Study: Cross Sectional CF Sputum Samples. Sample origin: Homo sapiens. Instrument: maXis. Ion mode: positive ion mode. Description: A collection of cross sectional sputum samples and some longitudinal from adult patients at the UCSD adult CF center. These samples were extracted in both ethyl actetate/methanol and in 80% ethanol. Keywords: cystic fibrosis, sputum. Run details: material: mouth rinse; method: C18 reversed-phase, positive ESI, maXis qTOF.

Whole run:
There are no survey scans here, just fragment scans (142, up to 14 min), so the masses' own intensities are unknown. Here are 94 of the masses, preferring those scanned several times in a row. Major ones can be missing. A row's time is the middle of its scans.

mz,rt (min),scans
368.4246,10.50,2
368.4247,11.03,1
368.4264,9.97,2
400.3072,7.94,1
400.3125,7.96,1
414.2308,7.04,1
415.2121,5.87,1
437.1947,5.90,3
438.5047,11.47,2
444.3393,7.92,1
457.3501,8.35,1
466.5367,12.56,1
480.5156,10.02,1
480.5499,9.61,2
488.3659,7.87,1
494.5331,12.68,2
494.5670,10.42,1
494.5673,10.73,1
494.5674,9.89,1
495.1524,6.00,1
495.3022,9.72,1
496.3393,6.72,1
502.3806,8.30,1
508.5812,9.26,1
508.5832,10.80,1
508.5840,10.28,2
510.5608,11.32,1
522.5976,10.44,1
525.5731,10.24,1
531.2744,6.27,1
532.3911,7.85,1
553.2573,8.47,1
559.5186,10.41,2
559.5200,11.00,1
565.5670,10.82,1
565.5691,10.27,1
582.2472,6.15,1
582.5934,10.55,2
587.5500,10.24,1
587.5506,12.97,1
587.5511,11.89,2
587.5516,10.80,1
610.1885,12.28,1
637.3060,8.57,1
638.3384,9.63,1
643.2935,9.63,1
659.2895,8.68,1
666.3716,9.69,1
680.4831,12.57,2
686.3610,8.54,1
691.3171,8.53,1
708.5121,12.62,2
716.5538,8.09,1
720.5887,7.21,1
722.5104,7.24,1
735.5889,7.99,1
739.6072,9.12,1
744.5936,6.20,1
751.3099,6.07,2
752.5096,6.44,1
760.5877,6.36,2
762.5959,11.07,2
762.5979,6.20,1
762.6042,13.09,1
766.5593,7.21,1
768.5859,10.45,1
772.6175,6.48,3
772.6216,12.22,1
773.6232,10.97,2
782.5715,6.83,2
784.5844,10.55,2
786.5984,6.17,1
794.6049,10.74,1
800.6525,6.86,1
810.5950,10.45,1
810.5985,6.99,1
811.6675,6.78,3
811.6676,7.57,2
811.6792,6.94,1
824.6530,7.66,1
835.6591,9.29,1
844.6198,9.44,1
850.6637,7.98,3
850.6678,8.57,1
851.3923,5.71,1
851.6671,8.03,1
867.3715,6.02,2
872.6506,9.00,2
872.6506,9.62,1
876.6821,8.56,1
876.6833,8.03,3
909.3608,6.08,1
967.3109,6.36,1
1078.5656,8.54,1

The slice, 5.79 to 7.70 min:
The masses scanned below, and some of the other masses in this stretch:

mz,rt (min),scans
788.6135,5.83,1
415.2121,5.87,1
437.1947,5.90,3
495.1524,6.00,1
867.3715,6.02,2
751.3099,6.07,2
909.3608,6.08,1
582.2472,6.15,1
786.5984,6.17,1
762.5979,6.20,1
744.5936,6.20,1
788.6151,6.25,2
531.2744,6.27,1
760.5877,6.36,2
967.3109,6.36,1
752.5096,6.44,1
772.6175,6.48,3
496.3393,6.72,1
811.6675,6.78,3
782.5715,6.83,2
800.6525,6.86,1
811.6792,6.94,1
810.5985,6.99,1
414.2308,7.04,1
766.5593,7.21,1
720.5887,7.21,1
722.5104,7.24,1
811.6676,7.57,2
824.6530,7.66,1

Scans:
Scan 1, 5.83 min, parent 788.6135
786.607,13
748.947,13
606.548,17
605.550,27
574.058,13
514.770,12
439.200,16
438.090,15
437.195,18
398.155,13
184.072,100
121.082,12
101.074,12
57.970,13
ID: phosphatidylcholine; PC 36:1; C44H86NO8P; [M+H]+.
Peaks:
  606.548 C38H72NO4+
  605.550 C39H73O4+

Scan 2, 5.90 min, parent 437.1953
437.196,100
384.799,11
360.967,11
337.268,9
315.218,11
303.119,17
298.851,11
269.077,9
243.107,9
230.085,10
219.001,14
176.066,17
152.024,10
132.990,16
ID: Best ion formula, uncertain: C24H30NaO6+. This scan alone may not settle the call.

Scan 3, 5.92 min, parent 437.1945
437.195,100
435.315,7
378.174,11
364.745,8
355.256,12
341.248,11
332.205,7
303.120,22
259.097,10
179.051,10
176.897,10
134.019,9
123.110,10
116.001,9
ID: Best ion formula, uncertain: C24H30NaO6+. This scan alone may not settle the call.

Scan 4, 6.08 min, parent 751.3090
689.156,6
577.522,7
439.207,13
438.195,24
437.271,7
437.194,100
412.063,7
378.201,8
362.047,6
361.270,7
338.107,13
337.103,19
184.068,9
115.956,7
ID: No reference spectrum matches. Ranked ion formulas (unconfirmed): C40H51N2O8S2+, score 0.14.

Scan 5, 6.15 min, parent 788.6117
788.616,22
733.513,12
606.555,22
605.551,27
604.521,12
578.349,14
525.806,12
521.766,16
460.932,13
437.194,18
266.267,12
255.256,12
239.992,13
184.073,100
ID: Best ion formula, uncertain: C44H85NO8P+. What was isolated is the M+2 isotope of that ion.

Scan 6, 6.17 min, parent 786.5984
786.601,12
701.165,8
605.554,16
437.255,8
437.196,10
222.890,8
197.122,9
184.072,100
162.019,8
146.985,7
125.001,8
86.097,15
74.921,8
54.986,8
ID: Ion formula C44H85NO8P+; adduct and structure open. (p = 1.00). Likely class: Glycerophospholipids.
Peaks:
  786.601 C44H85NO8P+ (precursor)
  146.985 C4H4O4P+
  125.001 C2H6O4P+
  86.097 C5H12N+

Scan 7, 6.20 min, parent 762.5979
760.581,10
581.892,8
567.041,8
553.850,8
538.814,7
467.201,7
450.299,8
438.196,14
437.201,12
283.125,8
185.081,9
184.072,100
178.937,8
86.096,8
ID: Ion formula C42H85NO8P+; adduct and structure open. (p = 0.95). Likely class: Glycerophospholipids.
Peaks:
  450.299 C22H45NO6P+
  185.081 C9H13O4+
  178.937 C3O7P+
  86.096 C5H12N+

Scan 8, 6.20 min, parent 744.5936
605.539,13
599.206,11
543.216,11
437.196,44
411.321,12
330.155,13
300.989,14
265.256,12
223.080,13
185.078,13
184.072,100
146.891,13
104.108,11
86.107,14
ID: Lipid: PC O-34:2 (C42H82NO7P, [M+H]+).
Peaks:
  411.321 C21H48O5P+
  104.108 C5H14NO+

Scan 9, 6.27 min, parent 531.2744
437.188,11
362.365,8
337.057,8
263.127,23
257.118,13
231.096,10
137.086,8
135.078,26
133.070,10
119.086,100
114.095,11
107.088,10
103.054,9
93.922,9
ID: Best ion formula, uncertain: C34H35N4O2+. (p = 0.54).
Peaks:
  135.078 C7H9N3+•
  119.086 C9H11+
  103.054 C8H7+

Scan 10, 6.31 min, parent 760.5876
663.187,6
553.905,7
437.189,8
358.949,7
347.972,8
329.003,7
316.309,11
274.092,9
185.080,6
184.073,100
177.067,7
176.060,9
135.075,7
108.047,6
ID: PC 34:1, C42H82NO8P, [M+H]+; phosphatidylcholine by its class-specific fragments.
Peaks:
  185.080 C9H13O4+
  177.067 C7H14O3P+

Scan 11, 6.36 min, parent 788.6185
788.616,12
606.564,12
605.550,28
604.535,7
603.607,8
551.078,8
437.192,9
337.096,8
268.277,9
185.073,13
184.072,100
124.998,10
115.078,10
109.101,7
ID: phosphatidylcholine; PC 36:1; C44H86NO8P; [M+H]+.
Peaks:
  788.616 C44H87NO8P+ (precursor)
  606.564 C42H72NO+
  605.550 C39H73O4+
  603.607 C41H79O2+
  109.101 C8H13+

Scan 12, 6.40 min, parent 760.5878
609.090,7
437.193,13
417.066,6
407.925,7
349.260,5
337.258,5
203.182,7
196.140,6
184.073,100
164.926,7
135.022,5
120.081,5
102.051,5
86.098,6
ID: PC 34:1, C42H82NO8P, [M+H]+; phosphatidylcholine by its class-specific fragments.
Peaks:
  120.081 C8H10N+
  86.098 C5H12N+

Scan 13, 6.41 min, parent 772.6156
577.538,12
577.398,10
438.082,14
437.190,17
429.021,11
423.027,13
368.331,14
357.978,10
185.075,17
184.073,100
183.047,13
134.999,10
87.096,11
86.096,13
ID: A weak lead: PC O-36:2, C44H86NO7P, [M+H]+. This scan alone may not settle the call. (p = 0.66).
Peaks:
  577.538 C41H69O+
  368.331 C26H42N+
  86.096 C5H12N+

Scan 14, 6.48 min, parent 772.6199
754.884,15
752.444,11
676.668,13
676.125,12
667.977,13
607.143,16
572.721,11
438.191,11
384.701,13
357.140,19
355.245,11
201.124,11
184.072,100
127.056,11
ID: ether phosphatidylcholine; PC O-36:2; C44H86NO7P; [M+H]+. Only the total of carbons and double bonds is known.

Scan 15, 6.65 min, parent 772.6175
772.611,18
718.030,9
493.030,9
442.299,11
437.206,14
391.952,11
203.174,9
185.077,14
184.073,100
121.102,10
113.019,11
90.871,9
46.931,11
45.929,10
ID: Lipid: PC O-36:2 (C44H86NO7P, [M+H]+).
Peaks:
  121.102 C9H13+

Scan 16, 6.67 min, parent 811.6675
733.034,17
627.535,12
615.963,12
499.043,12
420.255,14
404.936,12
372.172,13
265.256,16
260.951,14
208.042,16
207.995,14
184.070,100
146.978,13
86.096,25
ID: Best ion formula, uncertain: C47H92N2O6P+.

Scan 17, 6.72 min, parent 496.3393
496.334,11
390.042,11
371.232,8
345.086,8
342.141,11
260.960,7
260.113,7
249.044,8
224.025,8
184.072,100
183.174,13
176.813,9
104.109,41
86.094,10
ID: Ion formula C24H51NO7P+; adduct and structure open. (p = 1.00). Likely class: Glycerophospholipids.
Peaks:
  496.334 C24H51NO7P+ (precursor)
  183.174 C12H23O+

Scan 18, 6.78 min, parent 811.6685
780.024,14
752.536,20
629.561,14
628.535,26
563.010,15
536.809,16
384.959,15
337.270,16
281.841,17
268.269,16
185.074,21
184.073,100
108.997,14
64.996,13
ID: Likely the lipid SM 42:2;O3 (C47H93N2O7P, [M+H-H2O]+).

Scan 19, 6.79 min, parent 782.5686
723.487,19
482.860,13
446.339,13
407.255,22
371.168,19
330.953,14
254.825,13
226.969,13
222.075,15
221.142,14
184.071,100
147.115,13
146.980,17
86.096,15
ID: Best ion formula, uncertain: C44H81NO8P+.

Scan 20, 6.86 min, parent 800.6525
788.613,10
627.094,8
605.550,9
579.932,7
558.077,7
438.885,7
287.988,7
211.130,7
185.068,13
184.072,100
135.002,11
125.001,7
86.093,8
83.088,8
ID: ether phosphatidylcholine; PC O-38:2; C46H90NO7P; [M+H]+.
Peaks:
  605.550 C39H73O4+
  185.068 C8H11NO4+•
  125.001 C2H6O4P+

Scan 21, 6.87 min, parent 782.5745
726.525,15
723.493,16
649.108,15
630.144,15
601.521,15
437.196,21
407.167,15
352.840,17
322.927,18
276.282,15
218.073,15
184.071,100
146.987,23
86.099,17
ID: Best ion formula, uncertain: C44H81NO8P+. This scan alone may not settle the call.

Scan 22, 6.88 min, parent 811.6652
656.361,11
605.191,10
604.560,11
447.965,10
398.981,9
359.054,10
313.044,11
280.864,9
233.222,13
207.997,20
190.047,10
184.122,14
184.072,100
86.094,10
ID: [M+H]+ of SM 42:3;O2, C47H91N2O6P (rule-based lipid annotation).
Peaks:
  233.222 C12H29N2O2+
  190.047 C3H13NO6P+

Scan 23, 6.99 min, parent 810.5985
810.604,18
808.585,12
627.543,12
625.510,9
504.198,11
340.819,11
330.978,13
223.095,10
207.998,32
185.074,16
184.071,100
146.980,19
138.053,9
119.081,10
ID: Best ion formula, uncertain: C46H85NO8P+.

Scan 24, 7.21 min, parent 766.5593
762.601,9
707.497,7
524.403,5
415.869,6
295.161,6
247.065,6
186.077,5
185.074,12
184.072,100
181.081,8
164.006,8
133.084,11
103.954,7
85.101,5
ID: A weak lead: PC 32:0;O2, C40H80NO10P, [M+H]+. (p = 0.57).
Peaks:
  85.101 C6H13+

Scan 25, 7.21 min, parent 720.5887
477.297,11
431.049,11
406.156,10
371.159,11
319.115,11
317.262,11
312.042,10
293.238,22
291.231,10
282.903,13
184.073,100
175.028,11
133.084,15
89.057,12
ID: ether phosphatidylcholine; PC O-32:0; C40H82NO7P; [M+H]+.
Peaks:
  291.231 C19H31O2+

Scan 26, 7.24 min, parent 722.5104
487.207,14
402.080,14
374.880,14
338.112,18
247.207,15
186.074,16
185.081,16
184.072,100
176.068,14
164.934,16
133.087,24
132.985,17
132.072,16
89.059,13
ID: Best ion formula, uncertain: C41H73NO7P+.

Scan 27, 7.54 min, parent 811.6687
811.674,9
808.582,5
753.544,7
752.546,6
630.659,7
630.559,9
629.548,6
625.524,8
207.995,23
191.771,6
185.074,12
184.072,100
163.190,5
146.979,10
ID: Likely the lipid SM 42:3;O2 (C47H91N2O6P, [M+H]+). (p = 0.84).
Peaks:
  811.674 C47H92N2O6P+ (precursor)
  630.659 C43H84NO+
  625.524 C33H74N2O6P+

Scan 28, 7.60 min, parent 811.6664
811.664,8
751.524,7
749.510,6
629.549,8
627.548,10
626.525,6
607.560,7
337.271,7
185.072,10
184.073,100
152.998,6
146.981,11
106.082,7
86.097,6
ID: Likely the lipid SM 42:3;O2 (C47H91N2O6P, [M+H]+). (p = 0.86).
Peaks:
  811.664 C47H92N2O6P+ (precursor)
  627.548 C38H76O4P+
  626.525 C37H73NO4P+
  86.097 C5H12N+

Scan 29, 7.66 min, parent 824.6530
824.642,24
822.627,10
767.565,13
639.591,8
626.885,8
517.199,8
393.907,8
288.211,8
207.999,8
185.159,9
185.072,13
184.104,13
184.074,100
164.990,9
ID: Likely the lipid PC O-40:4 (C48H90NO7P, [M+H]+). (p = 0.74).
Peaks:
  207.999 C5H7NO6P+

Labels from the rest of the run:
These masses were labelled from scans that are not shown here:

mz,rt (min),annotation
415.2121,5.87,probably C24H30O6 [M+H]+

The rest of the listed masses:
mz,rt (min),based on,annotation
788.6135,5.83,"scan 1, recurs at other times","PC 36:1, C44H86NO8P [M+H]+ (perhaps background, or a peak's tail)"
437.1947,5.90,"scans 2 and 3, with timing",probably [M+Na]+ of the molecule that gives 415.2121 (C24H30O6)
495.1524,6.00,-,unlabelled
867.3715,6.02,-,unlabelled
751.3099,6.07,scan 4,unlabelled
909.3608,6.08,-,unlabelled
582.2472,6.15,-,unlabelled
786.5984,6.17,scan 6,C44H85NO8P+
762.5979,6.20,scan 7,C42H85NO8P+
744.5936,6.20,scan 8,"PC O-34:2, C42H82NO7P [M+H]+"
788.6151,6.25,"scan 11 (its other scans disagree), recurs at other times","PC 36:1, C44H86NO8P [M+H]+ (perhaps background, or a peak's tail)"
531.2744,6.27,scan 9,tentatively C34H35N4O2+
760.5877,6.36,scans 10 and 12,"PC 34:1, C42H82NO8P [M+H]+"
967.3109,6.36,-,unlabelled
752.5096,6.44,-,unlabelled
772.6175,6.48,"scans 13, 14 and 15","PC O-36:2, C44H86NO7P [M+H]+"
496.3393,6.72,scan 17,C24H51NO7P+
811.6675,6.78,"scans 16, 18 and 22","likely SM 42:2;O3, C47H93N2O7P [M+H-H2O]+"
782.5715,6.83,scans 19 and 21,tentatively C44H81NO8P+
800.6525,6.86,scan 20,"PC O-38:2, C46H90NO7P [M+H]+"
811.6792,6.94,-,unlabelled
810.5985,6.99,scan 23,tentatively C46H85NO8P+
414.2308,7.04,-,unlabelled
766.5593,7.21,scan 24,"tentatively PC 32:0;O2, C40H80NO10P [M+H]+"
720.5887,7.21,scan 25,"PC O-32:0, C40H82NO7P [M+H]+"
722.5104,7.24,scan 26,tentatively C41H73NO7P+
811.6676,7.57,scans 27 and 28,"likely SM 42:3;O2, C47H91N2O6P [M+H]+"
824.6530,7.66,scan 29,"likely PC O-40:4, C48H90NO7P [M+H]+"

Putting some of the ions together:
- At 5.87 min, 2 masses probably come from one molecule, C24H30O6: 415.2121 [M+H]+ and 437.1947 [M+Na]+.